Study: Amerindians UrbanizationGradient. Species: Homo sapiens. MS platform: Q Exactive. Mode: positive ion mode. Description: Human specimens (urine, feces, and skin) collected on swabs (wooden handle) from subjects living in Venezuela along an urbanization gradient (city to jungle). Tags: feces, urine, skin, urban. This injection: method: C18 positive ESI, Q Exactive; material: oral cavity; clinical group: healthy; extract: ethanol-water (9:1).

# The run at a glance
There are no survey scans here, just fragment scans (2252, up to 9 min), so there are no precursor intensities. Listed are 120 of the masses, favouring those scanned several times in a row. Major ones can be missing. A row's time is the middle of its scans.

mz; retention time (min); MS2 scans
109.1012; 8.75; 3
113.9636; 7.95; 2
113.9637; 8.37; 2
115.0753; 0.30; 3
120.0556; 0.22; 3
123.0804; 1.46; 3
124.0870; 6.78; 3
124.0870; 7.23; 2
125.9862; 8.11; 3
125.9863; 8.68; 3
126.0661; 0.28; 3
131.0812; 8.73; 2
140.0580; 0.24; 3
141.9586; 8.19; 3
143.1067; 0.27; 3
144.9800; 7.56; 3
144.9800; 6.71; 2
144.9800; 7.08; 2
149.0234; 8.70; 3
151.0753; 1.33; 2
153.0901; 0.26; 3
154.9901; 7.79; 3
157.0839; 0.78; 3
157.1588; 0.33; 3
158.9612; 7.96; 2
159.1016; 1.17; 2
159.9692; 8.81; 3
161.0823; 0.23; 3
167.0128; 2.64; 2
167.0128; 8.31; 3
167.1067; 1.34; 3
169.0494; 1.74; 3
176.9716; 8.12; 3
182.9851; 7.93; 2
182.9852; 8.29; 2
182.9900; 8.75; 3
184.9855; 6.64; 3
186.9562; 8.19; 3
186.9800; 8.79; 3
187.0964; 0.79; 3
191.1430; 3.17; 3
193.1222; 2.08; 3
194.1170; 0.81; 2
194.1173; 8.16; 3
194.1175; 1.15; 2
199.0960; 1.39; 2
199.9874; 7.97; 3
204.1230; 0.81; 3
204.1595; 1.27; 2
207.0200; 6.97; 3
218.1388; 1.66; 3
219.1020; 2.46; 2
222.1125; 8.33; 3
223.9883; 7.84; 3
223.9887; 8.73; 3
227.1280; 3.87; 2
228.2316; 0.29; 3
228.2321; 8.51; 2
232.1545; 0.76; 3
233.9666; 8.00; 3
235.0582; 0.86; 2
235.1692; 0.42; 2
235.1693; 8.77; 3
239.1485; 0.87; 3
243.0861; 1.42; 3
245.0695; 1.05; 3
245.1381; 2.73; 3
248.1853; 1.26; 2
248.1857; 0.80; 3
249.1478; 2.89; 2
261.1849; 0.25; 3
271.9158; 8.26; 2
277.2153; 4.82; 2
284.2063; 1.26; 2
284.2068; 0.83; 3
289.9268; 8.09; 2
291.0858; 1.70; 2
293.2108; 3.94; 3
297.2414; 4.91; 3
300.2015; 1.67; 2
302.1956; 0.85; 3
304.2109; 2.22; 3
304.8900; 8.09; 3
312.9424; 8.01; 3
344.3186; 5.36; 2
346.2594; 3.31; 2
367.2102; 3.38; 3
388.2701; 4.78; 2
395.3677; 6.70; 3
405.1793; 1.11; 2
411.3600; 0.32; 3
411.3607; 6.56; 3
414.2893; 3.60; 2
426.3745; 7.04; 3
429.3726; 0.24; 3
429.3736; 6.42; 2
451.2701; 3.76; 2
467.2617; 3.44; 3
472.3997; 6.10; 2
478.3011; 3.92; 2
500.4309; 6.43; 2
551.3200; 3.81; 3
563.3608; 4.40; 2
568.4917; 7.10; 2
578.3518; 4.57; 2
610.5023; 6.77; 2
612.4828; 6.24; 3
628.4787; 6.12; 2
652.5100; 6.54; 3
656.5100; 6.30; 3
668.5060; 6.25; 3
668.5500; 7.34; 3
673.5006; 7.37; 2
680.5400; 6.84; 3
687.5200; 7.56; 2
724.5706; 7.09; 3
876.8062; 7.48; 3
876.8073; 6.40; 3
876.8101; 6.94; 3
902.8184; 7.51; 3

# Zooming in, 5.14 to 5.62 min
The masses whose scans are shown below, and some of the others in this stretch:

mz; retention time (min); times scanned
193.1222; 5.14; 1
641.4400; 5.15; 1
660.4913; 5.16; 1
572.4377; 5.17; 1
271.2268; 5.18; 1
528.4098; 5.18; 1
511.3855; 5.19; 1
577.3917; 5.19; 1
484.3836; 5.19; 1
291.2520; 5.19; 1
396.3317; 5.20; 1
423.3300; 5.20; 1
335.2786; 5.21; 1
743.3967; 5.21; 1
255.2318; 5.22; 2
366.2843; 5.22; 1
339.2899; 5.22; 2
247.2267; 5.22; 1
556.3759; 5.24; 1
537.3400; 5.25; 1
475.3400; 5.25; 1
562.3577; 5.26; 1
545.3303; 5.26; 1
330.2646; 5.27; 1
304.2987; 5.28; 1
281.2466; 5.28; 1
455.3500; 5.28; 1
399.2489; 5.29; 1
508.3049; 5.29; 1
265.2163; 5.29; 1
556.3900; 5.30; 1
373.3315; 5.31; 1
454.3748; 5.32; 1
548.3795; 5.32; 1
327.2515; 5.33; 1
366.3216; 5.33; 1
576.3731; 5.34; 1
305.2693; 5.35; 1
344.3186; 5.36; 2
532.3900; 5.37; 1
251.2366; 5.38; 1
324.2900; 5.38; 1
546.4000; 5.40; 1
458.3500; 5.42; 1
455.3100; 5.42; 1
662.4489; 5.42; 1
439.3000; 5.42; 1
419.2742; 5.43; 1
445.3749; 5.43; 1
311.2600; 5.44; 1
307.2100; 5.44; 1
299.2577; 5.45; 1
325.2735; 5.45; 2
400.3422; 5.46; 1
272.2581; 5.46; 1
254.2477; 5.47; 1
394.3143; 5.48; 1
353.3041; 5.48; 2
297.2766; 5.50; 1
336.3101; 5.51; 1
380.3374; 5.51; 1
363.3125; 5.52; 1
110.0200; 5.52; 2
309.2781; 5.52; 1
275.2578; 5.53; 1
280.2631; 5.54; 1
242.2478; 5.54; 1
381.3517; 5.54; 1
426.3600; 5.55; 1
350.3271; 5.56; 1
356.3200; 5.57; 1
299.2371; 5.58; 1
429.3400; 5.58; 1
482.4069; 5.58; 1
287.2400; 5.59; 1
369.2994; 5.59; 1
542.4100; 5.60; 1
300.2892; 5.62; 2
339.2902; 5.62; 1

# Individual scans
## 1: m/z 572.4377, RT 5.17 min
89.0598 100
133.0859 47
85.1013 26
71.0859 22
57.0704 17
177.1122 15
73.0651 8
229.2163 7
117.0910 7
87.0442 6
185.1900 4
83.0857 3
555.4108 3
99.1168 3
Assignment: [M+NH4]+ of C28H58O10; a weak lead is CCCCCCCCCCOCCOCCOCCOCCOCCOCCOCCOCCOCCO or something close to it. Class: Organooxygen compounds.
Peaks:
- 229.2163 C14H29O2+
- 177.1122 C8H17O4+
- 117.0910 C6H13O2+
- 89.0598 C4H9O2+
- 87.0442 C4H7O2+
- 85.1013 C6H13+
- 73.0651 C4H9O+
- 71.0859 C5H11+
- 57.0704 C4H9+

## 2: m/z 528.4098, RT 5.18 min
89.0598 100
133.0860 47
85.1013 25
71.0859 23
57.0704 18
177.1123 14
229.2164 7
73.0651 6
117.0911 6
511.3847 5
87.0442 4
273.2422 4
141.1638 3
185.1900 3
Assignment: Likely CCCCCCCCCCOCCOCCOCCOCCOCCOCCOCCOCCO or a close isomer (C26H54O9, [M+NH4]+). Class: Organooxygen compounds.
Peaks:
- 511.3847 C26H55O9+ loss of NH3
- 229.2164 C14H29O2+
- 177.1123 C8H17O4+
- 117.0911 C6H13O2+
- 89.0598 C4H9O2+
- 87.0442 C4H7O2+
- 85.1013 C6H13+
- 73.0651 C4H9O+
- 71.0859 C5H11+
- 57.0704 C4H9+

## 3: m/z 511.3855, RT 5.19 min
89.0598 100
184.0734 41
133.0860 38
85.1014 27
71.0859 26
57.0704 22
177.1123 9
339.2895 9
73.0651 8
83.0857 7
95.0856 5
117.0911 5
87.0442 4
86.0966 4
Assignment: Comes out with scan 2, and the two masses fit one molecule, C26H54O9, as [M+NH4]+ there and [M+H]+ here. Going by this scan only: Low-mass fragments fit 95.0856 C7H11+, 89.0598 C4H9O2+, 85.1014 C6H13+, 83.0857 C6H11+, 73.0651 C4H9O+, 71.0859 C5H11+, 57.0704 C4H9+.

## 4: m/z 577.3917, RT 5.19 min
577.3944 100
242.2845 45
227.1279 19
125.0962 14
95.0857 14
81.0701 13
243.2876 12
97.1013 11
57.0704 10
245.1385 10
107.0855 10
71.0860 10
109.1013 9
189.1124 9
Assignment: Elutes with scan 1, and the two masses fit one molecule, C28H58O10, as [M+NH4]+ there and [M+Na]+ here. That would make the ion C28H58NaO10+.
Peaks:
- 577.3944 precursor
- 245.1385 C12H21O5+
- 227.1279 C12H19O4+
- 189.1124 C9H17O4+
- 109.1013 C8H13+
- 107.0855 C8H11+
- 97.1013 C7H13+
- 95.0857 C7H11+
- 81.0701 C6H9+
- 71.0860 C5H11+
- 57.0704 C4H9+

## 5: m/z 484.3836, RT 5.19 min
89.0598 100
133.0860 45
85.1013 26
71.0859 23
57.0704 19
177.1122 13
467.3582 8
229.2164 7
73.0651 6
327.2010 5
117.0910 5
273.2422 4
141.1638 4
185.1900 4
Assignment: [M+NH4]+ of C24H50O8; a weak lead is CCCCCCCCCCOCCOCCOCCOCCOCCOCCOCCO or something close to it.
Peaks:
- 467.3582 C24H51O8+ loss of NH3
- 327.2010 C14H31O8+ loss of C10H23N
- 229.2164 C14H29O2+
- 177.1122 C8H17O4+
- 117.0910 C6H13O2+
- 89.0598 C4H9O2+
- 85.1013 C6H13+
- 73.0651 C4H9O+
- 71.0859 C5H11+
- 57.0704 C4H9+

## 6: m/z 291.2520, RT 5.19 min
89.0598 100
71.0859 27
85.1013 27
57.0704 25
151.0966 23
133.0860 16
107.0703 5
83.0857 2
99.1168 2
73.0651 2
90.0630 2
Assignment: [M+H]+ of C16H34O4; a weak lead is 2-[2-(2-decoxyethoxy)ethoxy]ethanol, CCCCCCCCCCOCCOCCOCCO or something close to it. Class: Organooxygen compounds.
Peaks:
- 151.0966 C6H15O4+ loss of C10H20
- 107.0703 C4H11O3+ loss of C12H24O
- 85.1013 C6H13+
- 71.0859 C5H11+
- 57.0704 C4H9+

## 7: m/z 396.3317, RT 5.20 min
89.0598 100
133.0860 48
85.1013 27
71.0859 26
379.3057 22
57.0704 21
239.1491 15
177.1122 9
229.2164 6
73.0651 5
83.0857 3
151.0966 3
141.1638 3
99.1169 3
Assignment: [M+NH4]+ of C20H42O6; a weak lead is 2-[2-[2-[2-(2-decoxyethoxy)ethoxy]ethoxy]ethoxy]ethanol, CCCCCCCCCCOCCOCCOCCOCCOCCO or something close to it. Class: Organooxygen compounds.
Peaks:
- 379.3057 C20H43O6+ loss of NH3
- 239.1491 C10H23O6+ loss of C10H23N
- 177.1122 C8H17O4+
- 89.0598 C4H9O2+
- 85.1013 C6H13+
- 73.0651 C4H9O+
- 71.0859 C5H11+
- 57.0704 C4H9+

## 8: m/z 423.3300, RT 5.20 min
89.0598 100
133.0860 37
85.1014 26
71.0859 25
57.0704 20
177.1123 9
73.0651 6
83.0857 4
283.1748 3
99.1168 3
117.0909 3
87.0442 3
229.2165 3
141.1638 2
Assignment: [M+H]+ of C22H46O7; a weak lead is CCCCCCCCCCOCCOCCOCCOCCOCCOCCO or something close to it. Class: Organooxygen compounds.
Peaks:
- 177.1123 C8H17O4+
- 89.0598 C4H9O2+
- 85.1014 C6H13+
- 73.0651 C4H9O+
- 71.0859 C5H11+
- 57.0704 C4H9+

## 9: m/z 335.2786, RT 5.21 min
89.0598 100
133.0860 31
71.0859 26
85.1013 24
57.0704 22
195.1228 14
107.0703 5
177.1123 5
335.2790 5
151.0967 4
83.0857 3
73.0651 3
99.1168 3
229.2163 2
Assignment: [M+H]+ of C18H38O5; a weak lead is 2-[2-[2-(2-decoxyethoxy)ethoxy]ethoxy]ethanol, CCCCCCCCCCOCCOCCOCCOCCO or something close to it. Class: Organooxygen compounds.
Peaks:
- 335.2790 precursor
- 195.1228 C8H19O5+ loss of C10H20
- 107.0703 C4H11O3+
- 85.1013 C6H13+
- 71.0859 C5H11+
- 57.0704 C4H9+

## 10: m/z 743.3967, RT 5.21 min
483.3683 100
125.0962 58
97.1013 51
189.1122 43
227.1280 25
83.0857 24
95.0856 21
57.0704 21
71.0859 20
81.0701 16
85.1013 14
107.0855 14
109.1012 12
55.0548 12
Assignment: Tentatively the lipid PI 25:1;O2 (C34H63O15P, [M+H]+).
Peaks:
- 483.3683 C28H51O6+
- 227.1280 C12H19O4+
- 189.1122 C9H17O4+
- 109.1012 C8H13+
- 107.0855 C8H11+
- 97.1013 C7H13+
- 95.0856 C7H11+
- 85.1013 C6H13+
- 83.0857 C6H11+
- 81.0701 C6H9+
- 71.0859 C5H11+
- 57.0704 C4H9+
- 55.0548 C4H7+

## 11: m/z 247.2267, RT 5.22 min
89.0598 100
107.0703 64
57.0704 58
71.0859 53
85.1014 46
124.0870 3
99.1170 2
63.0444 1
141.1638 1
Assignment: [M+H]+ of C14H30O3; a weak lead is 2-(2-decoxyethoxy)ethanol, CCCCCCCCCCOCCOCCO or something close to it.
Peaks:
- 107.0703 C4H11O3+ loss of C10H20
- 85.1014 C6H13+ loss of C8H18O3
- 71.0859 C5H11+ loss of C9H20O3
- 57.0704 C4H9+ loss of C10H22O3

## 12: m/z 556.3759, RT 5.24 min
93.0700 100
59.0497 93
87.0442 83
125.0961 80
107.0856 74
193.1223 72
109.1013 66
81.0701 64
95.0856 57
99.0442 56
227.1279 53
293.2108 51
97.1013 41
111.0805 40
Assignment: Formula candidates: C30H55NO6P+ 0.51. Top candidate: [M+H]+ of C30H54NO6P. If C30H55NO6P+: assigned product ions: 293.2108 C18H29O3+, 193.1223 C12H17O2+, 111.0805 C7H11O+, 109.1013 C8H13+, 107.0856 C8H11+, 99.0442 C5H7O2+, 97.1013 C7H13+, 95.0856 C7H11+, 93.0700 C7H9+, 87.0442 C4H7O2+, 81.0701 C6H9+, 59.0497 C3H7O+.

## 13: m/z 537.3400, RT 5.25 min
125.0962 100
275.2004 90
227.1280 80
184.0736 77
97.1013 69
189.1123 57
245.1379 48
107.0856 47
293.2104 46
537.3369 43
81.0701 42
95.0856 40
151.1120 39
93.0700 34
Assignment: Formula candidates: C30H49O8+ 0.34. Low-mass fragments fit 107.0856 C8H11+, 97.1013 C7H13+, 95.0856 C7H11+, 93.0700 C7H9+, 81.0701 C6H9+.

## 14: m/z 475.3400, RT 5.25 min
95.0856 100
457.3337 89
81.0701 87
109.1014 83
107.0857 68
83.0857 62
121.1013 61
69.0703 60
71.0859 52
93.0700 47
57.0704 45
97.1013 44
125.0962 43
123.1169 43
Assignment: Ion formula probably C29H47O5+. Class: Prenol lipids. A better scan would help confirm this.
Peaks:
- 457.3337 C29H45O4+ loss of H2O
- 123.1169 C9H15+
- 109.1014 C8H13+
- 107.0857 C8H11+
- 97.1013 C7H13+
- 95.0856 C7H11+
- 93.0700 C7H9+
- 83.0857 C6H11+
- 81.0701 C6H9+
- 71.0859 C5H11+
- 69.0703 C5H9+
- 57.0704 C4H9+

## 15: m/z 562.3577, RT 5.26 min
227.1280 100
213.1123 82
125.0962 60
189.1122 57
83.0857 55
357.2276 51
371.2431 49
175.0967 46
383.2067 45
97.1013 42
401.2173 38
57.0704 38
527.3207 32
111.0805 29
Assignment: Ion formula probably C28H52NO10+.
Peaks:
- 527.3207 C28H47O9+ loss of H2O + NH3
- 401.2173 C20H33O8+ loss of C8H19NO2
- 371.2431 C20H35O6+ loss of C8H17NO4
- 357.2276 C19H33O6+
- 227.1280 C12H19O4+
- 213.1123 C11H17O4+
- 189.1122 C9H17O4+
- 175.0967 C8H15O4+
- 111.0805 C7H11O+
- 97.1013 C7H13+
- 83.0857 C6H11+
- 57.0704 C4H9+

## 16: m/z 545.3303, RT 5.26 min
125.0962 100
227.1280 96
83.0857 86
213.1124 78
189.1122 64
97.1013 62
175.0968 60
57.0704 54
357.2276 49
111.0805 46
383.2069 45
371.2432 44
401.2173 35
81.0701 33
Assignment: Ion formula probably C28H49O10+.
Peaks:
- 401.2173 C20H33O8+ loss of C8H16O2
- 383.2069 C20H31O7+ loss of C8H18O3
- 371.2432 C20H35O6+ loss of C8H14O4
- 357.2276 C19H33O6+ loss of C9H16O4
- 227.1280 C12H19O4+
- 213.1124 C11H17O4+
- 189.1122 C9H17O4+
- 175.0968 C8H15O4+
- 111.0805 C7H11O+
- 97.1013 C7H13+
- 83.0857 C6H11+
- 81.0701 C6H9+
- 57.0704 C4H9+

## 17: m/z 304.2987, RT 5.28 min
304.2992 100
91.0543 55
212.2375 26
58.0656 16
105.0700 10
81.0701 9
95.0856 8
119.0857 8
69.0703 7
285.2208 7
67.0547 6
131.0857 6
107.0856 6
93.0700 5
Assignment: Ion formula probably C21H38N+. A better scan would help confirm this.
Peaks:
- 304.2992 precursor
- 212.2375 C14H30N+ loss of C7H8
- 131.0857 C10H11+
- 119.0857 C9H11+ loss of C12H27N
- 107.0856 C8H11+ loss of C13H27N
- 105.0700 C8H9+ loss of C13H29N
- 95.0856 C7H11+
- 93.0700 C7H9+
- 91.0543 C7H7+
- 81.0701 C6H9+
- 69.0703 C5H9+
- 67.0547 C5H7+
- 58.0656 C3H8N+

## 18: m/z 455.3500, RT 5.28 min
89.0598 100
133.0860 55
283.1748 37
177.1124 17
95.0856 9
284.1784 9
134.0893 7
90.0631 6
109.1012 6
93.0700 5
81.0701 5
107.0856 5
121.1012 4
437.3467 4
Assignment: Ion formula probably C30H47O3+. A better scan would help confirm this.
Peaks:
- 109.1012 C8H13+
- 107.0856 C8H11+
- 95.0856 C7H11+
- 93.0700 C7H9+
- 81.0701 C6H9+

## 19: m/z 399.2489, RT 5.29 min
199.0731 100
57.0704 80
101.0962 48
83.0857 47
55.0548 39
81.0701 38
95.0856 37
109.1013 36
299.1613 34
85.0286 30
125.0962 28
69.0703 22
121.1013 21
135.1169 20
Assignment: [M+H]+ of C18H39O7P; best candidate, uncertain: Tri(butoxyethyl)phosphate, CCCCOCCOP(=O)(OCCOCCCC)OCCOCCCC. A better scan would help confirm this.
Ranked candidates for C18H39O7P [M+H]+:
- Tri(butoxyethyl)phosphate, CCCCOCCOP(=O)(OCCOCCCC)OCCOCCCC: 0.62
- tris[2-(2-methylpropoxy)ethyl] phosphate, CC(C)COCCOP(=O)(OCCOCC(C)C)OCCOCC(C)C: 0.03
- tris(2-butan-2-yloxyethyl) phosphate, CCC(C)OCCOP(=O)(OCCOC(C)CC)OCCOC(C)CC: 0.03
- none of these: 0.32
Peaks:
- 299.1613 C12H28O6P+ loss of C6H12O
- 199.0731 C6H16O5P+
- 109.1013 C8H13+
- 101.0962 C6H13O+
- 95.0856 C7H11+
- 85.0286 C4H5O2+
- 83.0857 C6H11+
- 81.0701 C6H9+
- 69.0703 C5H9+
- 57.0704 C4H9+
- 55.0548 C4H7+

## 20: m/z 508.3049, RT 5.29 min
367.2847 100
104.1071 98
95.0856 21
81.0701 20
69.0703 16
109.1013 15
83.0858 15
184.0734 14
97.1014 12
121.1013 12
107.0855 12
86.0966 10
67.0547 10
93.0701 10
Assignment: Composition C24H47NO8P+; not identified further.
Peaks:
- 367.2847 C22H39O4+ loss of C2H8NO4P
- 184.0734 C5H15NO4P+
- 109.1013 C8H13+
- 107.0855 C8H11+
- 104.1071 C5H14NO+
- 97.1014 C7H13+
- 95.0856 C7H11+
- 93.0701 C7H9+
- 86.0966 C5H12N+
- 83.0858 C6H11+
- 81.0701 C6H9+
- 69.0703 C5H9+
- 67.0547 C5H7+

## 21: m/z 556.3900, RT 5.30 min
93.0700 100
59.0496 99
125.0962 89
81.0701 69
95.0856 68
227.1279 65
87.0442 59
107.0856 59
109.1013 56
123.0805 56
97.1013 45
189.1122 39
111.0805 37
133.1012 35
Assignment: Low-mass fragments fit 109.1013 C8H13+, 107.0856 C8H11+, 97.1013 C7H13+, 95.0856 C7H11+, 93.0700 C7H9+, 87.0442 C4H7O2+, 81.0701 C6H9+, 59.0496 C3H7O+.

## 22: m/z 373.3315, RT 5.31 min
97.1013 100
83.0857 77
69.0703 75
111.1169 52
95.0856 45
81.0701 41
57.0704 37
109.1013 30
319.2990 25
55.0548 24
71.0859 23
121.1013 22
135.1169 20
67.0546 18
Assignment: [M+H]+ of C22H44O4; a weak lead is 11,14-dihydroxydocosanoic acid, CCCCCCCCC(O)CCC(O)CCCCCCCCCC(=O)O or something close to it. Class: Fatty Acyls.
Peaks:
- 319.2990 C22H39O+ loss of 3 H2O
- 111.1169 C8H15+
- 109.1013 C8H13+
- 97.1013 C7H13+
- 95.0856 C7H11+
- 83.0857 C6H11+
- 81.0701 C6H9+
- 71.0859 C5H11+
- 69.0703 C5H9+
- 67.0546 C5H7+
- 57.0704 C4H9+
- 55.0548 C4H7+

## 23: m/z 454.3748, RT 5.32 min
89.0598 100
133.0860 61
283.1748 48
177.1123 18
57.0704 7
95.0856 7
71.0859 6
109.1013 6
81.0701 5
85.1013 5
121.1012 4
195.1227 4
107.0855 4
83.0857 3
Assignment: [M+NH4]+ of C23H48O7; a weak lead is CCCCCCCCCCCOCCOCCOCCOCCOCCOCCO or something close to it. Class: Organooxygen compounds.
Peaks:
- 283.1748 C12H27O7+ loss of C11H25N
- 177.1123 C8H17O4+
- 109.1013 C8H13+
- 95.0856 C7H11+
- 89.0598 C4H9O2+
- 85.1013 C6H13+
- 81.0701 C6H9+
- 71.0859 C5H11+
- 57.0704 C4H9+

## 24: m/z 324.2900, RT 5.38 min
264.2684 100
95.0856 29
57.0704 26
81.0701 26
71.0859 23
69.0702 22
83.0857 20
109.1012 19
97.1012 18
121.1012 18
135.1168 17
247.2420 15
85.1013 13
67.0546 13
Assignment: Composition C20H38NO2+; not identified further.
Peaks:
- 264.2684 C18H34N+ loss of C2H4O2
- 247.2420 C18H31+ loss of C2H7NO2
- 109.1012 C8H13+
- 97.1012 C7H13+
- 95.0856 C7H11+
- 85.1013 C6H13+
- 83.0857 C6H11+
- 81.0701 C6H9+
- 71.0859 C5H11+
- 69.0702 C5H9+
- 67.0546 C5H7+
- 57.0704 C4H9+

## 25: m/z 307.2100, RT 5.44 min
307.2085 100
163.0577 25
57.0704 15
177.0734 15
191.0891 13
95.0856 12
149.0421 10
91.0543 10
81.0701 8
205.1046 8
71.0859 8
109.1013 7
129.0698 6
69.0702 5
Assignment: Formula candidates: C19H31OS+ 0.43. Low-mass fragments fit 109.1013 C8H13+, 95.0856 C7H11+, 91.0543 C7H7+, 81.0701 C6H9+, 71.0859 C5H11+, 69.0702 C5H9+, 57.0704 C4H9+.

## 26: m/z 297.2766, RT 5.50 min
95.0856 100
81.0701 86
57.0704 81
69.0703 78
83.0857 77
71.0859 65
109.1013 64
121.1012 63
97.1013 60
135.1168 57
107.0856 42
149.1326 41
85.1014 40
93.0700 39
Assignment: Composition C19H37O2+; not identified further.
Peaks:
- 149.1326 C11H17+
- 109.1013 C8H13+ loss of C11H24O2
- 107.0856 C8H11+
- 97.1013 C7H13+
- 95.0856 C7H11+
- 93.0700 C7H9+
- 85.1014 C6H13+
- 83.0857 C6H11+
- 81.0701 C6H9+
- 71.0859 C5H11+
- 69.0703 C5H9+
- 57.0704 C4H9+

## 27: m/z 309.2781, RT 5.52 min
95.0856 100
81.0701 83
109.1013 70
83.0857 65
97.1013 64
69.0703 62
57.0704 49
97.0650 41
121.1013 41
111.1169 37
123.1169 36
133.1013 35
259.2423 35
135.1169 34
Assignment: Composition C20H37O2+; not identified further. Class: Fatty Acyls.
Peaks:
- 259.2423 C19H31+
- 123.1169 C9H15+ loss of C11H22O2
- 111.1169 C8H15+ loss of C12H22O2
- 109.1013 C8H13+
- 97.1013 C7H13+
- 97.0650 C6H9O+
- 95.0856 C7H11+
- 83.0857 C6H11+
- 81.0701 C6H9+
- 69.0703 C5H9+
- 57.0704 C4H9+

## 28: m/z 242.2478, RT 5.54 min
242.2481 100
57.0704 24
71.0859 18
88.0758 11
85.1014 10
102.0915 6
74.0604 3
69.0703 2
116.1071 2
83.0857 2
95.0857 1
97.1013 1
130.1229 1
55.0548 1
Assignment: Composition C15H32NO+; not identified further. Class: Fatty Acyls.
Peaks:
- 242.2481 precursor
- 116.1071 C6H14NO+ loss of C9H18
- 102.0915 C5H12NO+ loss of C10H20
- 97.1013 C7H13+ loss of C8H19NO
- 95.0857 C7H11+
- 88.0758 C4H10NO+ loss of C11H22
- 85.1014 C6H13+ loss of C9H19NO
- 83.0857 C6H11+ loss of C9H21NO
- 74.0604 C3H8NO+ loss of C12H24
- 71.0859 C5H11+ loss of C10H21NO
- 69.0703 C5H9+ loss of C10H23NO
- 57.0704 C4H9+ loss of C11H23NO

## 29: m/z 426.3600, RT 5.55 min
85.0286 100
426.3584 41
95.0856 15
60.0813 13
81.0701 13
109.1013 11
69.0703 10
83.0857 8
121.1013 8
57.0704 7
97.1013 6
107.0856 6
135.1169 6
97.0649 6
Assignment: Fragments are those of a acylcarnitine. Mass fits CAR 18:1, C25H47NO4, as [M+H]+. The chain is known only by its carbons and double bonds.
Peaks:
- 426.3584 precursor
- 109.1013 C8H13+
- 107.0856 C8H11+
- 97.1013 C7H13+
- 97.0649 C6H9O+
- 95.0856 C7H11+
- 85.0286 C4H5O2+
- 83.0857 C6H11+
- 81.0701 C6H9+
- 69.0703 C5H9+
- 60.0813 C3H10N+
- 57.0704 C4H9+

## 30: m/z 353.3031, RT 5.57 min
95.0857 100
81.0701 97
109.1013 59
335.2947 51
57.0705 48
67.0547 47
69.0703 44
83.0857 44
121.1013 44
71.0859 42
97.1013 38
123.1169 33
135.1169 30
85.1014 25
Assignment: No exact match. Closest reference: FA 22:1 ([M+H]+ 339.3258), shifted by +13.9793 (+O -H2). Ion C22H41O3+, neutral C22H40O3. Probably CH2 oxidized to a carbonyl; the site is not known. The formula is firmer than the structure.
Peaks:
- 335.2947 C22H39O2+ loss of H2O
- 123.1169 C9H15+
- 109.1013 C8H13+
- 97.1013 C7H13+
- 95.0857 C7H11+
- 85.1014 C6H13+
- 83.0857 C6H11+
- 81.0701 C6H9+
- 71.0859 C5H11+
- 69.0703 C5H9+
- 67.0547 C5H7+
- 57.0705 C4H9+

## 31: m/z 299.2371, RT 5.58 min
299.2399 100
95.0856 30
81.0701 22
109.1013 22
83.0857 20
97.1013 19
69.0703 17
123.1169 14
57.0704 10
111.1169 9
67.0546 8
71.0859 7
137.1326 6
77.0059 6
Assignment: Formula candidates: C21H31O+ 0.68. If C21H31O+: fragments: 137.1326 C10H17+, 123.1169 C9H15+, 111.1169 C8H15+, 109.1013 C8H13+, 97.1013 C7H13+, 95.0856 C7H11+, 83.0857 C6H11+, 81.0701 C6H9+, 71.0859 C5H11+, 69.0703 C5H9+, 67.0546 C5H7+, 57.0704 C4H9+.

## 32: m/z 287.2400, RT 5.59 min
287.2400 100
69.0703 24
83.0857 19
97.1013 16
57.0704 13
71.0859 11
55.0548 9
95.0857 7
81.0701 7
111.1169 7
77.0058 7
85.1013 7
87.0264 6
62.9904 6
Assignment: Formula candidates: C17H35OS+ 0.49. Low-mass fragments fit 111.1169 C8H15+, 97.1013 C7H13+, 85.1013 C6H13+, 83.0857 C6H11+, 81.0701 C6H9+, 71.0859 C5H11+, 69.0703 C5H9+, 57.0704 C4H9+, 55.0548 C4H7+.

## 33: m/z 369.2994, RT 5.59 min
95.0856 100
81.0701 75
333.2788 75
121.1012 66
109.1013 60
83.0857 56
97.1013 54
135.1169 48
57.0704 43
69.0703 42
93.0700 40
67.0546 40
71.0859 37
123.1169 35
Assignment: Composition C22H41O4+; not identified further.
Peaks:
- 333.2788 C22H37O2+ loss of 2 H2O
- 123.1169 C9H15+
- 109.1013 C8H13+
- 97.1013 C7H13+
- 95.0856 C7H11+
- 93.0700 C7H9+
- 83.0857 C6H11+
- 81.0701 C6H9+
- 71.0859 C5H11+
- 69.0703 C5H9+
- 67.0546 C5H7+
- 57.0704 C4H9+

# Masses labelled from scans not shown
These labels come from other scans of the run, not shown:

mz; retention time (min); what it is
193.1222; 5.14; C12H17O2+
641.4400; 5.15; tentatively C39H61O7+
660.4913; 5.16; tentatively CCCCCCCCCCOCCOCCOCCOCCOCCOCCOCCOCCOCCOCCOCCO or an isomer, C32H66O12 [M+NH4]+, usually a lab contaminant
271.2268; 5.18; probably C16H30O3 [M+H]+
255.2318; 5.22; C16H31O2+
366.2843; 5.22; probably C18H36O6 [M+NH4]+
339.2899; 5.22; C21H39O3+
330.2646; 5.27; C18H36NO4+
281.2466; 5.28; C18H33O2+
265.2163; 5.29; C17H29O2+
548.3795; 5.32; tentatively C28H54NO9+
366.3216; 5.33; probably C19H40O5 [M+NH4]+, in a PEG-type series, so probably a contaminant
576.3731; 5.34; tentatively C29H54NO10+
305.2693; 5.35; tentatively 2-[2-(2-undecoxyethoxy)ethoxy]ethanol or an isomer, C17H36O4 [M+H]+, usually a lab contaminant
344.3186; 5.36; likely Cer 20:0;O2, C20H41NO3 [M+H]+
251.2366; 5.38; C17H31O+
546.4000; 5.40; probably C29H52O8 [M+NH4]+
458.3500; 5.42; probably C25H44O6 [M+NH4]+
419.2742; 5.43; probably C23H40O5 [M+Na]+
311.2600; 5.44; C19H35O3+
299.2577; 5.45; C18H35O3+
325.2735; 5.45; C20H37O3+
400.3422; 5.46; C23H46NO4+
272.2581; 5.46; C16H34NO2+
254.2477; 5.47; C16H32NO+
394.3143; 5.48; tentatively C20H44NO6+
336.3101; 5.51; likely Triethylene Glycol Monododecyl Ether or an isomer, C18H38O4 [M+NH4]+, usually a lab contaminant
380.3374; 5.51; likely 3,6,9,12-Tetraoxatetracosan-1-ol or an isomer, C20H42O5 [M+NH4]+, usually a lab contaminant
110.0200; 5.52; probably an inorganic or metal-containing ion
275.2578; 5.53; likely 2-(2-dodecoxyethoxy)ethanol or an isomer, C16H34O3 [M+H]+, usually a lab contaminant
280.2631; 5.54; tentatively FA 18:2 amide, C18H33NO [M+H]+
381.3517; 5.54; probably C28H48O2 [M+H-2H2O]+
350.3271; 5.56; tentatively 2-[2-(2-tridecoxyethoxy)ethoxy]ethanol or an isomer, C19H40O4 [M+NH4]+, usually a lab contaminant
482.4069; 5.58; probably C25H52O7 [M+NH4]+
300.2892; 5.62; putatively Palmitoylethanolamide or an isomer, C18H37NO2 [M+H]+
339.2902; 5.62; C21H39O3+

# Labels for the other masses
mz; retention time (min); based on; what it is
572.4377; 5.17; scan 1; tentatively CCCCCCCCCCOCCOCCOCCOCCOCCOCCOCCOCCOCCO or an isomer, C28H58O10 [M+NH4]+, usually a lab contaminant
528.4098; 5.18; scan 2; likely CCCCCCCCCCOCCOCCOCCOCCOCCOCCOCCOCCO or an isomer, C26H54O9 [M+NH4]+, usually a lab contaminant
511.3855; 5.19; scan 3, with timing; probably [M+H]+ of the molecule that gives 528.4098 (likely CCCCCCCCCCOCCOCCOCCOCCOCCOCCOCCOCCO or an isomer), usually a lab contaminant
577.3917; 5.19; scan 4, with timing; probably [M+Na]+ of the molecule that gives 572.4377 (tentatively CCCCCCCCCCOCCOCCOCCOCCOCCOCCOCCOCCOCCO or an isomer), usually a lab contaminant
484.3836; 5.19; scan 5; tentatively CCCCCCCCCCOCCOCCOCCOCCOCCOCCOCCO or an isomer, C24H50O8 [M+NH4]+, usually a lab contaminant
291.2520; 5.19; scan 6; tentatively 2-[2-(2-decoxyethoxy)ethoxy]ethanol or an isomer, C16H34O4 [M+H]+, usually a lab contaminant
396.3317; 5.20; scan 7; tentatively 2-[2-[2-[2-(2-decoxyethoxy)ethoxy]ethoxy]ethoxy]ethanol or an isomer, C20H42O6 [M+NH4]+, usually a lab contaminant
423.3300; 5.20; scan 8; tentatively CCCCCCCCCCOCCOCCOCCOCCOCCOCCO or an isomer, C22H46O7 [M+H]+, usually a lab contaminant
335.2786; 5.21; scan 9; tentatively 2-[2-[2-(2-decoxyethoxy)ethoxy]ethoxy]ethanol or an isomer, C18H38O5 [M+H]+, usually a lab contaminant
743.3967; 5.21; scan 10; tentatively PI 25:1;O2, C34H63O15P [M+H]+
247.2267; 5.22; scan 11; tentatively 2-(2-decoxyethoxy)ethanol or an isomer, C14H30O3 [M+H]+, usually a lab contaminant
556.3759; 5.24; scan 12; unlabelled
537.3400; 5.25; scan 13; unlabelled
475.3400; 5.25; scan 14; tentatively C29H47O5+
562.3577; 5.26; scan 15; tentatively C28H52NO10+
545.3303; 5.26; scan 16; tentatively C28H49O10+
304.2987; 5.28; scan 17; tentatively C21H38N+
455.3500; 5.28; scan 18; tentatively C30H47O3+
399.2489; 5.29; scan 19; tentatively Tri(butoxyethyl)phosphate, C18H39O7P [M+H]+, usually a lab contaminant
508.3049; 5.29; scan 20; C24H47NO8P+
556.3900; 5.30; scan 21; unlabelled
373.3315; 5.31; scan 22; tentatively 11,14-dihydroxydocosanoic acid or an isomer, C22H44O4 [M+H]+
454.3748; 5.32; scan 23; tentatively CCCCCCCCCCCOCCOCCOCCOCCOCCOCCO or an isomer, C23H48O7 [M+NH4]+, usually a lab contaminant
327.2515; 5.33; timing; probably [M+Na]+ of the molecule that gives 305.2693 (tentatively 2-[2-(2-undecoxyethoxy)ethoxy]ethanol or an isomer), usually a lab contaminant
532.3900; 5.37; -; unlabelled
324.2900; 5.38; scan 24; C20H38NO2+
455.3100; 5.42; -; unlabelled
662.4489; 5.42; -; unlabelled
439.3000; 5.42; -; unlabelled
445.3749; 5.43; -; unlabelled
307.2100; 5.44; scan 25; unlabelled
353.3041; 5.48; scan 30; probably C22H40O3 [M+H]+
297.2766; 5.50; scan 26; C19H37O2+
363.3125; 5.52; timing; probably [M+H]+ of the molecule that gives 380.3374 (likely 3,6,9,12-Tetraoxatetracosan-1-ol or an isomer), usually a lab contaminant
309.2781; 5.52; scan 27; C20H37O2+
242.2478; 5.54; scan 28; C15H32NO+
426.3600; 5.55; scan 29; CAR 18:1, C25H47NO4 [M+H]+
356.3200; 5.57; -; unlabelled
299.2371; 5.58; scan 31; unlabelled
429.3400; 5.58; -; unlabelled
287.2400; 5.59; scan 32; unlabelled
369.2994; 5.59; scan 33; C22H41O4+
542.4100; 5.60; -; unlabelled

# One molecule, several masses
- At 5.17 min, 2 masses probably come from one molecule, tentatively CCCCCCCCCCOCCOCCOCCOCCOCCOCCOCCOCCOCCO or an isomer (C28H58O10), usually a lab contaminant: 572.4377 [M+NH4]+ and 577.3917 [M+Na]+.
- At 5.18 min, 2 masses probably come from one molecule, likely CCCCCCCCCCOCCOCCOCCOCCOCCOCCOCCOCCO or an isomer (C26H54O9), usually a lab contaminant: 528.4098 [M+NH4]+ and 511.3855 [M+H]+.
- At 5.35 min, 2 masses probably come from one molecule, tentatively 2-[2-(2-undecoxyethoxy)ethoxy]ethanol or an isomer (C17H36O4), usually a lab contaminant: 305.2693 [M+H]+ and 327.2515 [M+Na]+.
- At 5.51 min, 2 masses probably come from one molecule, likely 3,6,9,12-Tetraoxatetracosan-1-ol or an isomer (C20H42O5), usually a lab contaminant: 380.3374 [M+NH4]+ and 363.3125 [M+H]+.